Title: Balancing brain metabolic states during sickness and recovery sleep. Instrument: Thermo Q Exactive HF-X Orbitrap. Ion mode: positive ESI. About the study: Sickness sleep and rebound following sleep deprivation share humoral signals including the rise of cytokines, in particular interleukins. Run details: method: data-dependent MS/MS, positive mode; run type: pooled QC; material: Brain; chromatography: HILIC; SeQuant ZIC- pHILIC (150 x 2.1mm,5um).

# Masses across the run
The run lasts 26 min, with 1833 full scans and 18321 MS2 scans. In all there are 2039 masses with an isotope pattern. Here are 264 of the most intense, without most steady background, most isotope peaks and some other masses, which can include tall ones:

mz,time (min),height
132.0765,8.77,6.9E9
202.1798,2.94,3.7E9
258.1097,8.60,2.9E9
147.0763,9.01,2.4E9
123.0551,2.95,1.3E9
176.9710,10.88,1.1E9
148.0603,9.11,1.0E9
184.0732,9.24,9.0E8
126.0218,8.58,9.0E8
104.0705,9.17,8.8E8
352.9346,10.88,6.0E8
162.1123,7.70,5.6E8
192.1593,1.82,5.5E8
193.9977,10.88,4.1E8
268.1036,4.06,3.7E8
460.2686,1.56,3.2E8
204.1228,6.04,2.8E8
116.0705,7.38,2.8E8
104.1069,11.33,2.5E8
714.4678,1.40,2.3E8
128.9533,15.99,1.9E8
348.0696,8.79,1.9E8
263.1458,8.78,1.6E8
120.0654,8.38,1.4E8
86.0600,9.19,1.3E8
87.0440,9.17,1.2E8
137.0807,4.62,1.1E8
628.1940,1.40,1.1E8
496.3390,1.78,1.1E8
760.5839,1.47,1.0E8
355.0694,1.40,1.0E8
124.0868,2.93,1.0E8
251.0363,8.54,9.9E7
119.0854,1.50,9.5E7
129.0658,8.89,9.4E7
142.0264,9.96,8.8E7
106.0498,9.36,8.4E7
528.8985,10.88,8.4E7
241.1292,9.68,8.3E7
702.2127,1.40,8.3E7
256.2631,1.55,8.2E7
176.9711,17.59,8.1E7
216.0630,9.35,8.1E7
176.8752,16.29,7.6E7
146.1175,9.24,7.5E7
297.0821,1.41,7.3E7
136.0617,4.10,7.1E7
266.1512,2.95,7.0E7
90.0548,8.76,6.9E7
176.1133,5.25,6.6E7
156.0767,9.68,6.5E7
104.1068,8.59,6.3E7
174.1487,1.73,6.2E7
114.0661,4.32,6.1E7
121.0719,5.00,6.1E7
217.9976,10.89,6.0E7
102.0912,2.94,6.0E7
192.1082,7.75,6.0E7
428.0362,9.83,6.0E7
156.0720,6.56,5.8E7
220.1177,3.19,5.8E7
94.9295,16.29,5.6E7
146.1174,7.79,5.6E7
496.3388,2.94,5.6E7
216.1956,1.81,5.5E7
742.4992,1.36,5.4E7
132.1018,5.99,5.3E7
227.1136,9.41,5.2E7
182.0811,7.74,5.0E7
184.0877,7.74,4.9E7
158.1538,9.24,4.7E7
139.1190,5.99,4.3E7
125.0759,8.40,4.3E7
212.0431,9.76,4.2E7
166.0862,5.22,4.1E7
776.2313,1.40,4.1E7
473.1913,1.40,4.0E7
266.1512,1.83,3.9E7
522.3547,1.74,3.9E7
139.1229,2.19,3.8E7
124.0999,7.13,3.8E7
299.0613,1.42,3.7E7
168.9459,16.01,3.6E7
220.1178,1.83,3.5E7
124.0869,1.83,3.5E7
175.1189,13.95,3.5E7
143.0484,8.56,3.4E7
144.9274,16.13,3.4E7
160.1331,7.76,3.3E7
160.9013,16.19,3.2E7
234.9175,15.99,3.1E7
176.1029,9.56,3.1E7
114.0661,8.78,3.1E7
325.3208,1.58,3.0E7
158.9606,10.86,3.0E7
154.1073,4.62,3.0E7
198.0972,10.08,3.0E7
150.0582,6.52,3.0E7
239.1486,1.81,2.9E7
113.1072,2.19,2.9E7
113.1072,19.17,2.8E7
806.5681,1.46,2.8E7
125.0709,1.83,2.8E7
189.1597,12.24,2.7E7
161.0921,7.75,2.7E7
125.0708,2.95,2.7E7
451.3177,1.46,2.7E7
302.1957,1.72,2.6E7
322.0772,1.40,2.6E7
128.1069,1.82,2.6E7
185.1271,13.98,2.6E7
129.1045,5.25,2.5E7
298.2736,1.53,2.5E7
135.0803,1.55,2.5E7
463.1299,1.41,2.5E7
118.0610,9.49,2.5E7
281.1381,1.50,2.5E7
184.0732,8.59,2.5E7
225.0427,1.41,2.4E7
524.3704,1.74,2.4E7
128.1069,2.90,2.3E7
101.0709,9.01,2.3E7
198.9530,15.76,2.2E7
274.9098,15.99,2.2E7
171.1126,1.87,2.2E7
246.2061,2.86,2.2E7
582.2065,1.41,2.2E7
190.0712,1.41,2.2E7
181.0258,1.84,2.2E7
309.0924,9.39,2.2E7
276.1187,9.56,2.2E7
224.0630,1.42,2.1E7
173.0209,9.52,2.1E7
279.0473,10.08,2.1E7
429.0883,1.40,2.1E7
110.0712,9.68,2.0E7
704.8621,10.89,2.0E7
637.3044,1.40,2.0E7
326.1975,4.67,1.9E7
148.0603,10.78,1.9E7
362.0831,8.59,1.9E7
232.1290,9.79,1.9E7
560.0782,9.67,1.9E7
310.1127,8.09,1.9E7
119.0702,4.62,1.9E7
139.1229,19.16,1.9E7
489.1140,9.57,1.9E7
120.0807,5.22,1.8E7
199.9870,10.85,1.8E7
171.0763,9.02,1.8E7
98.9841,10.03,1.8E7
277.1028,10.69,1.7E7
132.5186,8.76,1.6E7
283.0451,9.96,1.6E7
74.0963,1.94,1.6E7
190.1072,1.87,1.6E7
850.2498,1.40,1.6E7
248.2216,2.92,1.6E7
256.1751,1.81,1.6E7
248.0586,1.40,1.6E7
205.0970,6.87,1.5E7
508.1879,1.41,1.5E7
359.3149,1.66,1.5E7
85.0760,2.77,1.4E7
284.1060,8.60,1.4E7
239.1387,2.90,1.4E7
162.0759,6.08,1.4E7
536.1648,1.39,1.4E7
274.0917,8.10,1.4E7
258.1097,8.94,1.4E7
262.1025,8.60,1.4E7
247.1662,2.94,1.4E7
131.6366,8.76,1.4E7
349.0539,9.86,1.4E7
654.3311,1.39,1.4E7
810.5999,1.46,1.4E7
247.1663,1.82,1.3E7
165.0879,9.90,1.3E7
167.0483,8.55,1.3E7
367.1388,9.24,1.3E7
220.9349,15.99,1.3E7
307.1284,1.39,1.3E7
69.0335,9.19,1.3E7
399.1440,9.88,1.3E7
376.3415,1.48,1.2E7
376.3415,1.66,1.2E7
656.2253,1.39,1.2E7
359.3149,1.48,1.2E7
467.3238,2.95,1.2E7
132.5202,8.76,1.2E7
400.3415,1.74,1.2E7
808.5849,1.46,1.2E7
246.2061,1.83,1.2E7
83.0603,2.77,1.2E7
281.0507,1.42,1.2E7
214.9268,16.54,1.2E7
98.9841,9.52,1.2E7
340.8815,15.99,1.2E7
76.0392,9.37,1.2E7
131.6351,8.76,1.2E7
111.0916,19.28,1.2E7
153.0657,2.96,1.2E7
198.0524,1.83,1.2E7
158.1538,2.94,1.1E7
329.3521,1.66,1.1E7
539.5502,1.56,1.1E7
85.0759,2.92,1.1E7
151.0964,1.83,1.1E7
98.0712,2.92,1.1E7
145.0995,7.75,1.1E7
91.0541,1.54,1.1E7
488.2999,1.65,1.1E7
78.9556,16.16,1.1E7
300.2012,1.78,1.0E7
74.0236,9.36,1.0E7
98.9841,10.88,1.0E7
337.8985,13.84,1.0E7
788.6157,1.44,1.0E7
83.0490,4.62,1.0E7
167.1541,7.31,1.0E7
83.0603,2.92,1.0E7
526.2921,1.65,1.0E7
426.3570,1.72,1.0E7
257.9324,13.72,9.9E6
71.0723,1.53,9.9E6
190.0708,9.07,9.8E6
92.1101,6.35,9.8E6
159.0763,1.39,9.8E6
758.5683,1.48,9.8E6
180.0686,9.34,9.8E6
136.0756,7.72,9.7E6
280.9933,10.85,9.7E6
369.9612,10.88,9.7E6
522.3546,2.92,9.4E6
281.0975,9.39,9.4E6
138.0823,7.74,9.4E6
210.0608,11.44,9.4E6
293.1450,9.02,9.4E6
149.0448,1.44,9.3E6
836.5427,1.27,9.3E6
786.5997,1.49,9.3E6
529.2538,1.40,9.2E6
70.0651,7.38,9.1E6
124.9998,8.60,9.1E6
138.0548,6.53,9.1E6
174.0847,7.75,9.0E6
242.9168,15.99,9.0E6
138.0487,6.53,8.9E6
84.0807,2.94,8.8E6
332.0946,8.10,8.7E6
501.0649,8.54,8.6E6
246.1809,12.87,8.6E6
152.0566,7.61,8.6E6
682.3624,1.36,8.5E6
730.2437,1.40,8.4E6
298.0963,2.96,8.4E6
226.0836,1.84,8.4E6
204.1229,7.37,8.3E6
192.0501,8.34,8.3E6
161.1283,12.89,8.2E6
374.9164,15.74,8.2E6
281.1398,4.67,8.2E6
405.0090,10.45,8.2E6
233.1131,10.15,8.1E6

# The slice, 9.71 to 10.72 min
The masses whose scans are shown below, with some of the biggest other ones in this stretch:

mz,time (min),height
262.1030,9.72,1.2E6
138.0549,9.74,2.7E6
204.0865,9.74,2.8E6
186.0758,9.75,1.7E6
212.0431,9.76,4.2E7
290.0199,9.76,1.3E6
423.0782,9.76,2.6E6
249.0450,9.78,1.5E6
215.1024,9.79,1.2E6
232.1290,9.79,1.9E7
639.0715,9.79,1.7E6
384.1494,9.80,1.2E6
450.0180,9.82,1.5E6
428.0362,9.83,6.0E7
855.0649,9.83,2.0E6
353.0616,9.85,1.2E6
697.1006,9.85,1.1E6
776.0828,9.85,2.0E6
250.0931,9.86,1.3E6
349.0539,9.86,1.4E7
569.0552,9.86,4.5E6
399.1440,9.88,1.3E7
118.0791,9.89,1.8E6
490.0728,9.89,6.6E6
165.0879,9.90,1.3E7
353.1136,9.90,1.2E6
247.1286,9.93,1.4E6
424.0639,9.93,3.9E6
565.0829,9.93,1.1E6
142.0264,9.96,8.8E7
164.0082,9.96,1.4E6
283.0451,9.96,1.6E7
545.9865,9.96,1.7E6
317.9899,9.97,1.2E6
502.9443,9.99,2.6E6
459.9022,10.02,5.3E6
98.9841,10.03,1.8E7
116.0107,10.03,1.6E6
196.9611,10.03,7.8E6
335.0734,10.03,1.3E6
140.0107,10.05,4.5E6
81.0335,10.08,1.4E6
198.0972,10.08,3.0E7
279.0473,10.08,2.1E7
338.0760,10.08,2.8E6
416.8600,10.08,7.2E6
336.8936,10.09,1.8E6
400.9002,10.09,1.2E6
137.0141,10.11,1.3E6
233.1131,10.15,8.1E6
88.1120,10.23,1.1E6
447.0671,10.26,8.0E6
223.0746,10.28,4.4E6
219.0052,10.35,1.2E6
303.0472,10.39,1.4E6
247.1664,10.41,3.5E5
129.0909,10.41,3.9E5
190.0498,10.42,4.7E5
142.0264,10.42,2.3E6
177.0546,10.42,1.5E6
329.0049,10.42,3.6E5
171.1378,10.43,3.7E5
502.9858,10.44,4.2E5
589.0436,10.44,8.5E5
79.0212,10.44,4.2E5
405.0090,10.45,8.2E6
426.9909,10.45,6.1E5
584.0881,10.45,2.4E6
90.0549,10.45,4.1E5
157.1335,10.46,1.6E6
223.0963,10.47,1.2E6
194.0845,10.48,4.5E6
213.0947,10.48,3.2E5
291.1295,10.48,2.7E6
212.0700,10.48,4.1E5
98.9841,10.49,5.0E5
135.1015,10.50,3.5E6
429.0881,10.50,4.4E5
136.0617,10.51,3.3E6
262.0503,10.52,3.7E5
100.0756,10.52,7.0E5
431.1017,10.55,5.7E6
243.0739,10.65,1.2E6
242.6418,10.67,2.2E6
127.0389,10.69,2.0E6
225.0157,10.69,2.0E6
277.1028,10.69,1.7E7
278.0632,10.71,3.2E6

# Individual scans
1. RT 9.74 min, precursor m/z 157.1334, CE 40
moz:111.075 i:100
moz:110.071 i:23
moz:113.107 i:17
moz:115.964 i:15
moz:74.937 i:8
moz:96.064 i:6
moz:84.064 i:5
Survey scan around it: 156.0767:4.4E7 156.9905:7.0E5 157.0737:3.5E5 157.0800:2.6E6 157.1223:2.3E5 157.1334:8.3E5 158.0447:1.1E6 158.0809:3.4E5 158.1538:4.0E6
Ion formula probably C8H17N2O+. This scan alone may not settle the call. Some main peaks are unassigned, so the spectrum may be mixed. The spectrum may be mixed.

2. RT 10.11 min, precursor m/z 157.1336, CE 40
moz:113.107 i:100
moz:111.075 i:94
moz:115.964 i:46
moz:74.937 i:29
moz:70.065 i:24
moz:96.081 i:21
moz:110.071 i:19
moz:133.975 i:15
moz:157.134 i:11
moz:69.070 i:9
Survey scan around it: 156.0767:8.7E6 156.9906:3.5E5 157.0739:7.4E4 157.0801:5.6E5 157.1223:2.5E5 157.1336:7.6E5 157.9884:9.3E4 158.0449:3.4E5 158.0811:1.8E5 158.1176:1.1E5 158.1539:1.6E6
C8H17N2O+; most likely C8H16N2O as [M+H]+. No structure assigned. The spectrum may be mixed.

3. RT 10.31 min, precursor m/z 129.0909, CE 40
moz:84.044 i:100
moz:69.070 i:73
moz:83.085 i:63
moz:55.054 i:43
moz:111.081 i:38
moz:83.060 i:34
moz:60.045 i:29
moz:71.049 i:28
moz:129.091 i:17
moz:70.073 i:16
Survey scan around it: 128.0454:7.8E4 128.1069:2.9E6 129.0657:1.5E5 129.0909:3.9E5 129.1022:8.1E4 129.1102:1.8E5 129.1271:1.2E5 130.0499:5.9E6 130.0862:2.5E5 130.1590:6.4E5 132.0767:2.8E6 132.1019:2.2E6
Neutral losses: H2O to 111.081, CH2O2 to 83.085, C2H4O2 to 69.070. Fragments with one fitting formula: 111.081 C7H11O+, 84.044 C4H6NO+, 83.085 C6H11+, 83.060 C4H7N2+, 71.049 C4H7O+, 69.070 C5H9+, 60.045 C2H6NO+, 55.054 C4H7+. Commonly read as 84.044 (glutamate or glutamine fragment), though other structures fit. No confident formula. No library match. The spectrum may be mixed.

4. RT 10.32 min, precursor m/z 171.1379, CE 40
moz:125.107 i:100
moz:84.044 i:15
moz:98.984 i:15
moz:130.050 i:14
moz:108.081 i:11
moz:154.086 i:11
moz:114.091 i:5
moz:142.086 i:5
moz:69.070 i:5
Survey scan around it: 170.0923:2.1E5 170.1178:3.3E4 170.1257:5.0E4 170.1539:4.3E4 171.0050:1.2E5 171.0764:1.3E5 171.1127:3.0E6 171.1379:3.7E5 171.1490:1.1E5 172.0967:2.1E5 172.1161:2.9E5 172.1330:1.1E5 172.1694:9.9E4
Ion formula probably C10H19O2+. The spectrum may be mixed.

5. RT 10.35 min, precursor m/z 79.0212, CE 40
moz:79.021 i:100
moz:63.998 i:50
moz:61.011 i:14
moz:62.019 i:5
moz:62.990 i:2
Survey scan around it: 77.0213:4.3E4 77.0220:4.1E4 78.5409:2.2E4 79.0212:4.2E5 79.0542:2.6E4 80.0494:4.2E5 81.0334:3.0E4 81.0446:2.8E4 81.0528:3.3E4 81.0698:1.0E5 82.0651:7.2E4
[M+H]+ of C2H6OS; probably Dimethyl sulfoxide, C[S+](C)[O-] or a near isomer.
Assigned peaks: 79.021: precursor; 62.990: CH3OS+ (loss of CH4); 61.011: C2H5S+ (loss of H2O)
Possible structures for C2H6OS [M+H]+ (probability): 45% Dimethyl sulfoxide, C[S+](C)[O-]; 55% none of these

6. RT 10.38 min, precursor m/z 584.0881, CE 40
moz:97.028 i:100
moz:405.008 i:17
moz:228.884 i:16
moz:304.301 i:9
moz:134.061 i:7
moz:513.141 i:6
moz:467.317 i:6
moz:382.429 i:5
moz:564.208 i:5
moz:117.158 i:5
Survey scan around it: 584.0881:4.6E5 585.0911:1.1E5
Tentatively Uridine diphosphate glucose, O=c1nc(O)ccn1C1OC(COP(=O)(O)OP(=O)(O)OC2OC(CO)C(O)C(O)C2O)C(O)C1O or a related isomer (C15H24N2O17P2, [M+NH4]+).
Assigned peaks: 405.008: C9H15N2O12P2+; 134.061: C8H8NO+; 97.028: C5H5O2+

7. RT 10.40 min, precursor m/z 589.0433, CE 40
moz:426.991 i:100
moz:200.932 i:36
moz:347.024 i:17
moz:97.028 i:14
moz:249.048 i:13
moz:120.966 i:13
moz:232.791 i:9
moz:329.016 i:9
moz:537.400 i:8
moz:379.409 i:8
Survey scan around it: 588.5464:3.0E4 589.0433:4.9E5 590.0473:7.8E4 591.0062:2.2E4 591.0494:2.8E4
Elutes with scan 6, and together they fit one molecule, C15H24N2O17P2, as [M+NH4]+ there and [M+Na]+ here. Tentatively Uridine diphosphate glucose, O=c1nc(O)ccn1C1OC(COP(=O)(O)OP(=O)(O)OC2OC(CO)C(O)C(O)C2O)C(O)C1O or a related isomer (C15H24N2O17P2, [M+Na]+). Class: Pyrimidine nucleotides.
Assigned peaks: 426.991: C9H14N2NaO12P2+; 97.028: C5H5O2+

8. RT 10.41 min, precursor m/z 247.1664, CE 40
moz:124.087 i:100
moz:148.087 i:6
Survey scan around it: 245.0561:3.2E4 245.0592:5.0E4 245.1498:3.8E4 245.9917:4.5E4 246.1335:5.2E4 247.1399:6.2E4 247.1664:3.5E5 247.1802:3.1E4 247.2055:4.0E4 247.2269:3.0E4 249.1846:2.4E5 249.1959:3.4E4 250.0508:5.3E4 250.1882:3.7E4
Ion formula probably C12H19N6+.
Assigned peaks: 148.087: C8H10N3+ (loss of C4H9N3); 124.087: C6H10N3+

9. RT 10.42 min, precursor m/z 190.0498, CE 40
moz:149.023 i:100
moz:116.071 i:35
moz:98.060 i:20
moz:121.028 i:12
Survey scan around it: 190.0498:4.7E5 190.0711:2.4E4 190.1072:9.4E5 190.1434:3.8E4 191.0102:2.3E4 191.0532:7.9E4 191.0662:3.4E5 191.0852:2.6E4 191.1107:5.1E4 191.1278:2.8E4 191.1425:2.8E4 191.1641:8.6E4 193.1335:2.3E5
Ion formula probably C10H8NO3+. The spectrum may be mixed.
Assigned peaks: 149.023: C8H5O3+ (loss of C2H3N); 121.028: C7H5O2+ (loss of C3H3NO)

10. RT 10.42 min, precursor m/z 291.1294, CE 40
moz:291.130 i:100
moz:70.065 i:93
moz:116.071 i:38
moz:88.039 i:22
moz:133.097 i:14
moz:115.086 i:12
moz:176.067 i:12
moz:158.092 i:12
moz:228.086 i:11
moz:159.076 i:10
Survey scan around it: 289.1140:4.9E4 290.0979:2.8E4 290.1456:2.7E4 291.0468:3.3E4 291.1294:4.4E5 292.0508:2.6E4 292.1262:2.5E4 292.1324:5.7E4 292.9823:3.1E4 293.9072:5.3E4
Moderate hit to Argininosuccinic acid, N=C(NCCCC(N)C(=O)O)NC(CC(=O)O)C(=O)O; C10H18N4O6 as [M+H]+. The formula is firmer than the structure.
Assigned peaks: 291.130: precursor; 176.067: C5H10N3O4+; 159.076: C6H11N2O3+; 133.097: C5H13N2O2+; 116.071: C5H10NO2+; 115.086: C5H11N2O+; 88.039: C3H6NO2+; 70.065: C4H8N+

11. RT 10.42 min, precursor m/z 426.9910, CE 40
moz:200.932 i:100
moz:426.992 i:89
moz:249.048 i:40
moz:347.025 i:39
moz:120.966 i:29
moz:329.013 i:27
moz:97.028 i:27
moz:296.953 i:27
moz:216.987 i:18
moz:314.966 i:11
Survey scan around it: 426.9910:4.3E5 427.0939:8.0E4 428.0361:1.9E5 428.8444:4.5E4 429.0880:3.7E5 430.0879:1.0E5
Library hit: Uridine 5'-diphosphate; C9H14N2O12P2; [M+Na]+; O=c1ccn(C2OC(COP(=O)(O)OP(=O)(O)O)C(O)C2O)c(=O)[nH]1.
Assigned peaks: 426.992: precursor; 347.025: C9H13N2NaO9P+ (loss of HPO3); 314.966: C7H9O10P2+; 296.953: C5H8NaO9P2+; 216.987: C5H7NaO6P+; 97.028: C5H5O2+

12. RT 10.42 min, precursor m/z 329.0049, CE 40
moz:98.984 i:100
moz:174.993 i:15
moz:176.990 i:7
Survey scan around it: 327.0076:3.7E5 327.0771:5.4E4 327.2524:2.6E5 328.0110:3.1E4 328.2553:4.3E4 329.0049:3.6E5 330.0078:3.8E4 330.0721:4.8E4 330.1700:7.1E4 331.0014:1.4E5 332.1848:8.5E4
The ion is C9H19Cl3O4P+. What was isolated is the M+2 isotope of that ion.

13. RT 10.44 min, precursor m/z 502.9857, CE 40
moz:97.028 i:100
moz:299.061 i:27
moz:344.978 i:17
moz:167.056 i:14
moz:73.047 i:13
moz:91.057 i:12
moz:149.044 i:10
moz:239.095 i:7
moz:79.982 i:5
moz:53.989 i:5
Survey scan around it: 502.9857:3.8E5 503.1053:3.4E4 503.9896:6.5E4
Likely magnesium adduct ion: MgC18H10N3O11Cl+.

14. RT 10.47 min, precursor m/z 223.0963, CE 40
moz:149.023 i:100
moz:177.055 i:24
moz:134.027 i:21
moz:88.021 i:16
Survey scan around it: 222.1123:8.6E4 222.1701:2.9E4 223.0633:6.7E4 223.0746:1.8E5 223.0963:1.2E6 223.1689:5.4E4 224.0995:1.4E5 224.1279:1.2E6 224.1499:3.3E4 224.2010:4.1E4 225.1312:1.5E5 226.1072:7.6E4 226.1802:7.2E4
[M+H]+ of C12H14O4, probably Diethyl phthalate, CCOC(=O)c1ccccc1C(=O)OCC.
Assigned peaks: 177.055: C10H9O3+ (loss of C2H6O); 149.023: C8H5O3+ (loss of C4H10O)
Possible structures for C12H14O4 [M+H]+ (probability): 78% Diethyl phthalate, CCOC(=O)c1ccccc1C(=O)OCC; 22% none of these

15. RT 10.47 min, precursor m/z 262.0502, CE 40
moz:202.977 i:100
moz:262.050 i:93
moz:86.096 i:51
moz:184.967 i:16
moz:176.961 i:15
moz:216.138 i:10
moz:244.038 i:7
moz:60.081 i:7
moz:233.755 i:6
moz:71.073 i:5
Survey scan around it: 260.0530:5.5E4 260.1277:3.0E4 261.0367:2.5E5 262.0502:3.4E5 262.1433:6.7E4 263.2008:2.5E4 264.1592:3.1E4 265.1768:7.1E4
Neutral losses: C3H9N to 202.977. Fragments with one fitting formula: 60.081 C3H10N+. Ranked ion formulas (unconfirmed): C10H14Cl2N3O+, score 0.45; C9H14ClN3O2P+, score 0.26; C6H17NO6PS+, score 0.15. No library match.

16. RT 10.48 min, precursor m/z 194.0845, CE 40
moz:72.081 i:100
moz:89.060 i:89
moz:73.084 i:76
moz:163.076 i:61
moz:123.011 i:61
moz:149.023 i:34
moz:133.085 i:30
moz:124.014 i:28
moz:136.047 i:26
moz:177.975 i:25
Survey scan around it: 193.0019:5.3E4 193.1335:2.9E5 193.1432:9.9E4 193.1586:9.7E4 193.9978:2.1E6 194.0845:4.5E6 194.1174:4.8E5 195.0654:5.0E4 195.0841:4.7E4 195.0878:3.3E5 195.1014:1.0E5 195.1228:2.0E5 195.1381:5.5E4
Ion formula probably C7H16NO3S+. Some main peaks are unassigned, so the spectrum may be mixed.

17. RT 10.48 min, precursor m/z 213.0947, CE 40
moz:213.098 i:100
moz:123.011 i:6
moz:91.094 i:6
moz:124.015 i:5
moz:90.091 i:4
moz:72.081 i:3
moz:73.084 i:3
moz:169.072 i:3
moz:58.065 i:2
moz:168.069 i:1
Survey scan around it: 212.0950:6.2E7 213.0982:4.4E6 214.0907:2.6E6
Fragments with one fitting formula: 90.091 C4H12NO+, 58.065 C3H8N+. No confident formula. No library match. The spectrum may be mixed.

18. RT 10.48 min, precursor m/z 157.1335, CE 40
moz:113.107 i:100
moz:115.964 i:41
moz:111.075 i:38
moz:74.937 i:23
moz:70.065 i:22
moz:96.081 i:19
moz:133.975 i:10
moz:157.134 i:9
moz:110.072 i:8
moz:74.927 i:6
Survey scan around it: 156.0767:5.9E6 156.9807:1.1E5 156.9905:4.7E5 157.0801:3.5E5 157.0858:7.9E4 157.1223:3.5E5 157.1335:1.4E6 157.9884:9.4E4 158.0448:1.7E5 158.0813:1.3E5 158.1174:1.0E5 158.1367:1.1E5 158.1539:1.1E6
C8H17N2O+; most likely C8H16N2O as [M+H]+. No structure assigned. The spectrum may be mixed.
Assigned peaks: 157.134: precursor; 113.107: C6H13N2+ (loss of C2H4O); 96.081: C6H10N+ (loss of C2H7NO); 70.065: C4H8N+ (loss of C4H9NO)

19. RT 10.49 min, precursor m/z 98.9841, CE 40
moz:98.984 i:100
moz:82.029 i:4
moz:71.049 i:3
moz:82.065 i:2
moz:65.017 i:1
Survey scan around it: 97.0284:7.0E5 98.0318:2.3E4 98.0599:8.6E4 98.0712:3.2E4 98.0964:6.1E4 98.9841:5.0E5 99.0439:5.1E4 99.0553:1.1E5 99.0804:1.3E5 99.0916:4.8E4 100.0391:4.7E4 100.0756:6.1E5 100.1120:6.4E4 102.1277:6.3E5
Ion formula probably H4O4P+. Possibly formed in the source.

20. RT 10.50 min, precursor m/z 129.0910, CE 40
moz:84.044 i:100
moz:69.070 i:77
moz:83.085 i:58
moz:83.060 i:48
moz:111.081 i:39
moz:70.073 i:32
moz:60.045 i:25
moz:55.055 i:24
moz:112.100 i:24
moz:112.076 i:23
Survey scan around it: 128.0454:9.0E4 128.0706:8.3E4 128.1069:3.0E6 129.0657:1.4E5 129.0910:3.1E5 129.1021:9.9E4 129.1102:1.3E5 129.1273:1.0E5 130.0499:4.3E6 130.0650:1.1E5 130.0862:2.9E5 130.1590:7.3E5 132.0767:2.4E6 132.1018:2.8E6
Neutral losses: H2O to 111.081, CH2O2 to 83.085, C2H4O2 to 69.070. Fragments with one fitting formula: 111.081 C7H11O+, 84.044 C4H6NO+, 83.085 C6H11+, 83.060 C4H7N2+, 69.070 C5H9+, 60.045 C2H6NO+, 55.055 C4H7+. Commonly read as 84.044 (glutamate or glutamine fragment), though other structures fit. No confident formula. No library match. The spectrum may be mixed.

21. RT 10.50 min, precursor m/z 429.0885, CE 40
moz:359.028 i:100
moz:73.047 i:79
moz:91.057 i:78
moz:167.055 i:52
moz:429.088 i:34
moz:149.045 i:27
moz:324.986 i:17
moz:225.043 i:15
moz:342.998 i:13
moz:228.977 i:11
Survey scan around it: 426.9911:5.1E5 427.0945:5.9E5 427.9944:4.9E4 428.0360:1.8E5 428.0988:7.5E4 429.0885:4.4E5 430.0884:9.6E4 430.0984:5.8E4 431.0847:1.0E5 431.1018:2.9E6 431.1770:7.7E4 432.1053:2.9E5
Reads as siloxane background ion.

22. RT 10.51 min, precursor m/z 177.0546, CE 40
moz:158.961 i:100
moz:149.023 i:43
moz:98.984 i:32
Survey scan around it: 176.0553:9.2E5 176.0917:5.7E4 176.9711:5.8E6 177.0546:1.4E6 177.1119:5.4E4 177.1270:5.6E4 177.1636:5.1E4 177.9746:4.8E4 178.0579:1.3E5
The ion is C10H9O3+. Possibly formed in the source. Some main peaks are unassigned, so the spectrum may be mixed. The spectrum may be mixed.

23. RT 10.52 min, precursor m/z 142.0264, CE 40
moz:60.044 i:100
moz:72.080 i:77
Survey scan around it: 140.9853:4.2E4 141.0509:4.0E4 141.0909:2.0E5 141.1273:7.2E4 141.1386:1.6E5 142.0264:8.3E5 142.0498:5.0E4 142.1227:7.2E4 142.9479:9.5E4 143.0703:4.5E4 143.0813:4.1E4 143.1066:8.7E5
The ion is C2H9NO4P+. This scan alone may not settle the call.
Assigned peaks: 60.044: C2H6NO+ (loss of H3O3P)
Possible structures for C2H8NO4P [M+H]+ (probability): 34% Ethanolamine phosphate, NCCOP(=O)(O)O; 66% none of these

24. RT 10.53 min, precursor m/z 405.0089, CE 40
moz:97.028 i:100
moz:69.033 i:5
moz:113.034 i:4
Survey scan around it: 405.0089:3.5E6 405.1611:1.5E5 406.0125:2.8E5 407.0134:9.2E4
Appears at about the same time as scan 11, and the two masses fit one molecule, C9H14N2O12P2, as [M+Na]+ there and [M+H]+ here. Uridine 5'-diphosphate, O=c1ccn(C2OC(COP(=O)(O)OP(=O)(O)O)C(O)C2O)c(=O)[nH]1 or a close isomer (C9H14N2O12P2, [M+H]+).
Assigned peaks: 113.034: C4H5N2O2+; 97.028: C5H5O2+; 69.033: C4H5O+

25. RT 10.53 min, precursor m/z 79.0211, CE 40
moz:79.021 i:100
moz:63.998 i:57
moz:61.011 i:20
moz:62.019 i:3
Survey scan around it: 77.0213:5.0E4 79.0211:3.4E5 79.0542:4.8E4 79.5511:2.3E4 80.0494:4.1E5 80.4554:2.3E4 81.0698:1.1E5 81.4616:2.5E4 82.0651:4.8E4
[M+H]+ of C2H6OS; probably Dimethyl sulfoxide, C[S+](C)[O-] or a near isomer.
Assigned peaks: 79.021: precursor; 61.011: C2H5S+ (loss of H2O)
Possible structures for C2H6OS [M+H]+ (probability): 45% Dimethyl sulfoxide, C[S+](C)[O-]; 55% none of these

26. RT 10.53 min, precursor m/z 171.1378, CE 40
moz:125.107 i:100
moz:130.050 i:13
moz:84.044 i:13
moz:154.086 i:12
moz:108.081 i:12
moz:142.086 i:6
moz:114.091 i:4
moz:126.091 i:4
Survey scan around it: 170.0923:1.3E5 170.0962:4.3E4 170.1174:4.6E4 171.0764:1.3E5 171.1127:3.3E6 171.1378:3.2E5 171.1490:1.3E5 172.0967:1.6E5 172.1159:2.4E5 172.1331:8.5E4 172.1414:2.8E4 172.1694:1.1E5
Ion formula probably C10H19O2+. The spectrum may be mixed.

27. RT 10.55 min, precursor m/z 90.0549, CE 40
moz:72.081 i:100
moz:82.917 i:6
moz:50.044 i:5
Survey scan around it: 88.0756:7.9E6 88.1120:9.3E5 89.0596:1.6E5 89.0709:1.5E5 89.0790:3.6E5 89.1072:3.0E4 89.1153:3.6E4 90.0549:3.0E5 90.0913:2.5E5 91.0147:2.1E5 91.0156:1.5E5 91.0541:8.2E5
The ion is C3H8NO2+. Possibly formed in the source. Some main peaks are unassigned, so the spectrum may be mixed.

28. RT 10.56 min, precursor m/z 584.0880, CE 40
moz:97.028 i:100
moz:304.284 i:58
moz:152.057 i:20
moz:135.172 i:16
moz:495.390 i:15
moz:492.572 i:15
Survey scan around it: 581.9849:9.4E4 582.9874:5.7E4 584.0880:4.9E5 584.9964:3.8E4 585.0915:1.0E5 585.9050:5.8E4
Ion formula probably C15H28N3O17P2+.

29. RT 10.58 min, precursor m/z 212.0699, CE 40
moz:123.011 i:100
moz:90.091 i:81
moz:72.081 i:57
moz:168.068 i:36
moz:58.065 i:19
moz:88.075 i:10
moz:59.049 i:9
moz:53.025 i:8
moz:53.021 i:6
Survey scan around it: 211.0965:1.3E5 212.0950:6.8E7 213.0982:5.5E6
Fragments with one fitting formula: 90.091 C4H12NO+, 88.075 C4H10NO+, 72.081 C4H10N+, 59.049 C3H7O+, 58.065 C3H8N+. No confident formula. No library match. The spectrum may be mixed.

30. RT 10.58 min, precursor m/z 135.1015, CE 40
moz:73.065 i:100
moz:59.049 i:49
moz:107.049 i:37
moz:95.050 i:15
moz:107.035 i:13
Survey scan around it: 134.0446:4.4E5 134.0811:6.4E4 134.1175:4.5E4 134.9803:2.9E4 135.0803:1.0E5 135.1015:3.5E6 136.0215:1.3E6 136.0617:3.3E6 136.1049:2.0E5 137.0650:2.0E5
C6H15O3+; most likely C6H14O3 as [M+H]+. No structure assigned. Class: Organooxygen compounds.
Assigned peaks: 73.065: C4H9O+ (loss of C2H6O2); 59.049: C3H7O+ (loss of C3H8O2)
Possible structures for C6H14O3 [M+H]+ (probability): 37% 1,2,6-Hexanetriol, OCCCCC(O)CO; 20% Diglyme, COCCOCCOC; 7% 2-(2-Ethoxyethoxy)ethanol, CCOCCOCCO; 4% hexane-2,3,4-triol, CCC(O)C(O)C(C)O; 32% none of these

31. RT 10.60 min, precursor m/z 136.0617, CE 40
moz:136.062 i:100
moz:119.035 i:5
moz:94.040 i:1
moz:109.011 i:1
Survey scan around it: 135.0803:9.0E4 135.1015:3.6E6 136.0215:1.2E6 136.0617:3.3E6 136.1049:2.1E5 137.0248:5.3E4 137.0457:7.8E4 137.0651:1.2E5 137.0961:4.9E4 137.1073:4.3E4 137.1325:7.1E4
The ion is C5H6N5+.
Assigned peaks: 136.062: precursor; 119.035: C5H3N4+ (loss of NH3); 94.040: C4H4N3+ (loss of CH2N2)

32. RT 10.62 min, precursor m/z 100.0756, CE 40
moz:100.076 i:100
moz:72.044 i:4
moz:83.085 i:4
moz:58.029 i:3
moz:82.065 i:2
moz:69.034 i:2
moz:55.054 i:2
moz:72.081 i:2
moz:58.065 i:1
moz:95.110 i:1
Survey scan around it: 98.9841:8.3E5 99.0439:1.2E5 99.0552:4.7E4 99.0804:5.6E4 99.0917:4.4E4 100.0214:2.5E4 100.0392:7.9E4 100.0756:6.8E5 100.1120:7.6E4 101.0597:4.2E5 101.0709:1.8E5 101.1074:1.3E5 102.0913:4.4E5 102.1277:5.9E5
C5H10NO+; most likely C5H9NO as [M+H]+. No structure assigned.
Assigned peaks: 100.076: precursor; 82.065: C5H8N+ (loss of H2O); 72.081: C4H10N+ (loss of CO); 72.044: C3H6NO+ (loss of C2H4); 69.034: C4H5O+ (loss of CH5N); 58.065: C3H8N+ (loss of C2H2O); 58.029: C2H4NO+ (loss of C3H6); 55.054: C4H7+ (loss of CH3NO)
Possible structures for C5H9NO [M+H]+ (probability): 8% Butyl isocyanate, CCCCN=C=O; 7% 4-ethylazetidin-2-one, CCC1CC(=O)N1; 85% none of these

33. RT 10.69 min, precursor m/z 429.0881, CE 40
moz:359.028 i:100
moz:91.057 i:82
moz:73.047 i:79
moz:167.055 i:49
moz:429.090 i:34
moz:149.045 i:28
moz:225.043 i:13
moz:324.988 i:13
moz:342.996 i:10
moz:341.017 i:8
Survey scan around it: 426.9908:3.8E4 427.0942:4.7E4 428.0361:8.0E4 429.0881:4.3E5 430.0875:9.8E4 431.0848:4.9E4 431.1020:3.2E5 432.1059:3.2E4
Reads as siloxane background ion.

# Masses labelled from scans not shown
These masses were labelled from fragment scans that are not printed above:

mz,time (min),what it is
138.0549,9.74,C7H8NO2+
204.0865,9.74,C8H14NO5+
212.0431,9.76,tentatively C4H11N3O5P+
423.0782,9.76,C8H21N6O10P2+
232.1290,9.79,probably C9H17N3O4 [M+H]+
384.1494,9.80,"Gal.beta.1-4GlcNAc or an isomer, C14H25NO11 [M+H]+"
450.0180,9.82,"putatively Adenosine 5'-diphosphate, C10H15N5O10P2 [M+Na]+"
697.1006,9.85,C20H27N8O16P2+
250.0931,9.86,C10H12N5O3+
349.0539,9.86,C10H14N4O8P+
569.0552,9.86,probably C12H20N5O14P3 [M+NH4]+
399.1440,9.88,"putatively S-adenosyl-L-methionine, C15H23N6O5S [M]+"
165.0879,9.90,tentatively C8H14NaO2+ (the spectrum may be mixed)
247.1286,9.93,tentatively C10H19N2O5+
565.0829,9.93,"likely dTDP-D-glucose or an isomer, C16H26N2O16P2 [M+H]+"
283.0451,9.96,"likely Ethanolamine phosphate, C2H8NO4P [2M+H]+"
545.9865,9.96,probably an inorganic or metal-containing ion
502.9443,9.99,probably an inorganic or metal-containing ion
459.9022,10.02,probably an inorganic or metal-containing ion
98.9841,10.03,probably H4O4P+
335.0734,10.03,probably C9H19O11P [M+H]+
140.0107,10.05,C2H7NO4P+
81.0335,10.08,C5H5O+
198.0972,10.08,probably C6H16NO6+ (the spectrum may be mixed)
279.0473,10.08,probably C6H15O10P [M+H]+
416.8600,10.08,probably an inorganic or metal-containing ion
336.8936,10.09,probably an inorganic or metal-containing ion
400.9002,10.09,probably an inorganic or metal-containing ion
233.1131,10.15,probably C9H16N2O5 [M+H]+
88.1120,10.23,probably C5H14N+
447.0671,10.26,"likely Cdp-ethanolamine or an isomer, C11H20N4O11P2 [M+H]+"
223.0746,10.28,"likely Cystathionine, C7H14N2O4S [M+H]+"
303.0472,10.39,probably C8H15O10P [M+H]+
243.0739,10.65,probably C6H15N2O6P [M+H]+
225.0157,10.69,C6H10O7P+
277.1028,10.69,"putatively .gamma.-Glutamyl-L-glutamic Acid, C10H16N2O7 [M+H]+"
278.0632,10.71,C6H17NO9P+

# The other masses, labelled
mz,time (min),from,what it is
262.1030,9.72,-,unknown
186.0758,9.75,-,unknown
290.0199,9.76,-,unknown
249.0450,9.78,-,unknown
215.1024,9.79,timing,probably [M+H-NH3]+ of the molecule that gives 232.1290 (C9H17N3O4)
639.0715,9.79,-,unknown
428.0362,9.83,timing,probably [M+H]+ of the molecule that gives 450.0180 (putatively Adenosine 5'-diphosphate)
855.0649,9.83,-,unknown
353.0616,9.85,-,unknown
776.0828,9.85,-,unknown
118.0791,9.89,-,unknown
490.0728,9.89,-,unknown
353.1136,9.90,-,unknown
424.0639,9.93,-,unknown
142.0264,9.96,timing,probably [M+H]+ of the molecule that gives 283.0451 (likely Ethanolamine phosphate)
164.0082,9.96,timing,probably [M+Na]+ of the molecule that gives 283.0451 (likely Ethanolamine phosphate)
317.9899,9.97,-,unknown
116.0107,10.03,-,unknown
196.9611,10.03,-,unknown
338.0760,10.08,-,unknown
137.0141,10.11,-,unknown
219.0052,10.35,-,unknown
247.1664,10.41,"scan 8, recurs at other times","tentatively C12H19N6+ (perhaps background, or a peak's tail)"
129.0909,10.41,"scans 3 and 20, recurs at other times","unknown (perhaps background, or a peak's tail)"
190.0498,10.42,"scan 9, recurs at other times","tentatively C10H8NO3+ (the spectrum may be mixed) (perhaps background, or a peak's tail)"
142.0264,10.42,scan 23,probably C2H9NO4P+
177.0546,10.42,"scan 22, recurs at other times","probably C10H9O3+ (the spectrum may be mixed) (perhaps background, or a peak's tail)"
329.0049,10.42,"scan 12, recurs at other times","perhaps an isotope peak of C9H19Cl3O4P+ (perhaps background, or a peak's tail)"
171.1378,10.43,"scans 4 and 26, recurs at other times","tentatively C10H19O2+ (the spectrum may be mixed) (perhaps background, or a peak's tail)"
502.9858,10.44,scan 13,probably a magnesium adduct ion
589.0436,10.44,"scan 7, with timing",probably [M+Na]+ of the molecule that gives 584.0881 (tentatively Uridine diphosphate glucose or an isomer)
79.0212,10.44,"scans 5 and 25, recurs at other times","likely Dimethyl sulfoxide or an isomer, C2H6OS [M+H]+, usually a lab contaminant (perhaps background, or a peak's tail)"
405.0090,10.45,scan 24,"Uridine 5'-diphosphate or an isomer, C9H14N2O12P2 [M+H]+"
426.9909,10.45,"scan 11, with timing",probably [M+Na]+ of the molecule that gives 405.0090 (Uridine 5'-diphosphate or an isomer)
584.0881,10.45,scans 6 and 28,"tentatively Uridine diphosphate glucose or an isomer, C15H24N2O17P2 [M+NH4]+"
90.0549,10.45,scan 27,probably C3H8NO2+ (the spectrum may be mixed)
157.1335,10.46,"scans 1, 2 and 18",probably C8H16N2O [M+H]+ (the spectrum may be mixed)
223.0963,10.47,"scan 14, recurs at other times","likely Diethyl phthalate, C12H14O4 [M+H]+, usually a lab contaminant (perhaps background, or a peak's tail)"
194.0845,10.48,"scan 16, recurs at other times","tentatively C7H16NO3S+ (the spectrum may be mixed) (perhaps background, or a peak's tail)"
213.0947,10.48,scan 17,unknown
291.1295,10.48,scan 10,"tentatively Argininosuccinic acid or an isomer, C10H18N4O6 [M+H]+"
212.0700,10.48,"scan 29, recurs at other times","unknown (perhaps background, or a peak's tail)"
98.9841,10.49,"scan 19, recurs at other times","tentatively H4O4P+ (perhaps background, or a peak's tail)"
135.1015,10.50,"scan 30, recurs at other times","probably C6H14O3 [M+H]+ (perhaps background, or a peak's tail)"
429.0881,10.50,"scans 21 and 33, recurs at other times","probably a siloxane background ion (perhaps background, or a peak's tail)"
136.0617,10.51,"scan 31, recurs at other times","C5H6N5+ (perhaps background, or a peak's tail)"
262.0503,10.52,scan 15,unknown
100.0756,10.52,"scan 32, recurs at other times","probably C5H9NO [M+H]+ (perhaps background, or a peak's tail)"
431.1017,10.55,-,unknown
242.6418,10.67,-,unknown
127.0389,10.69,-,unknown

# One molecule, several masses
- At 9.79 min, 2 masses probably come from one molecule, C9H17N3O4: 232.1290 [M+H]+ and 215.1024 [M+H-NH3]+.
- At 9.82 min, 2 masses probably come from one molecule, putatively Adenosine 5'-diphosphate (C10H15N5O10P2): 450.0180 [M+Na]+ and 428.0362 [M+H]+.
- At 9.96 min, 3 masses probably come from one molecule, likely Ethanolamine phosphate (C2H8NO4P): 283.0451 [2M+H]+, 142.0264 [M+H]+ and 164.0082 [M+Na]+.
- At 10.45 min, 2 masses probably come from one molecule, Uridine 5'-diphosphate or an isomer (C9H14N2O12P2): 405.0090 [M+H]+ and 426.9909 [M+Na]+.
- At 10.45 min, 2 masses probably come from one molecule, tentatively Uridine diphosphate glucose or an isomer (C15H24N2O17P2): 584.0881 [M+NH4]+ and 589.0436 [M+Na]+.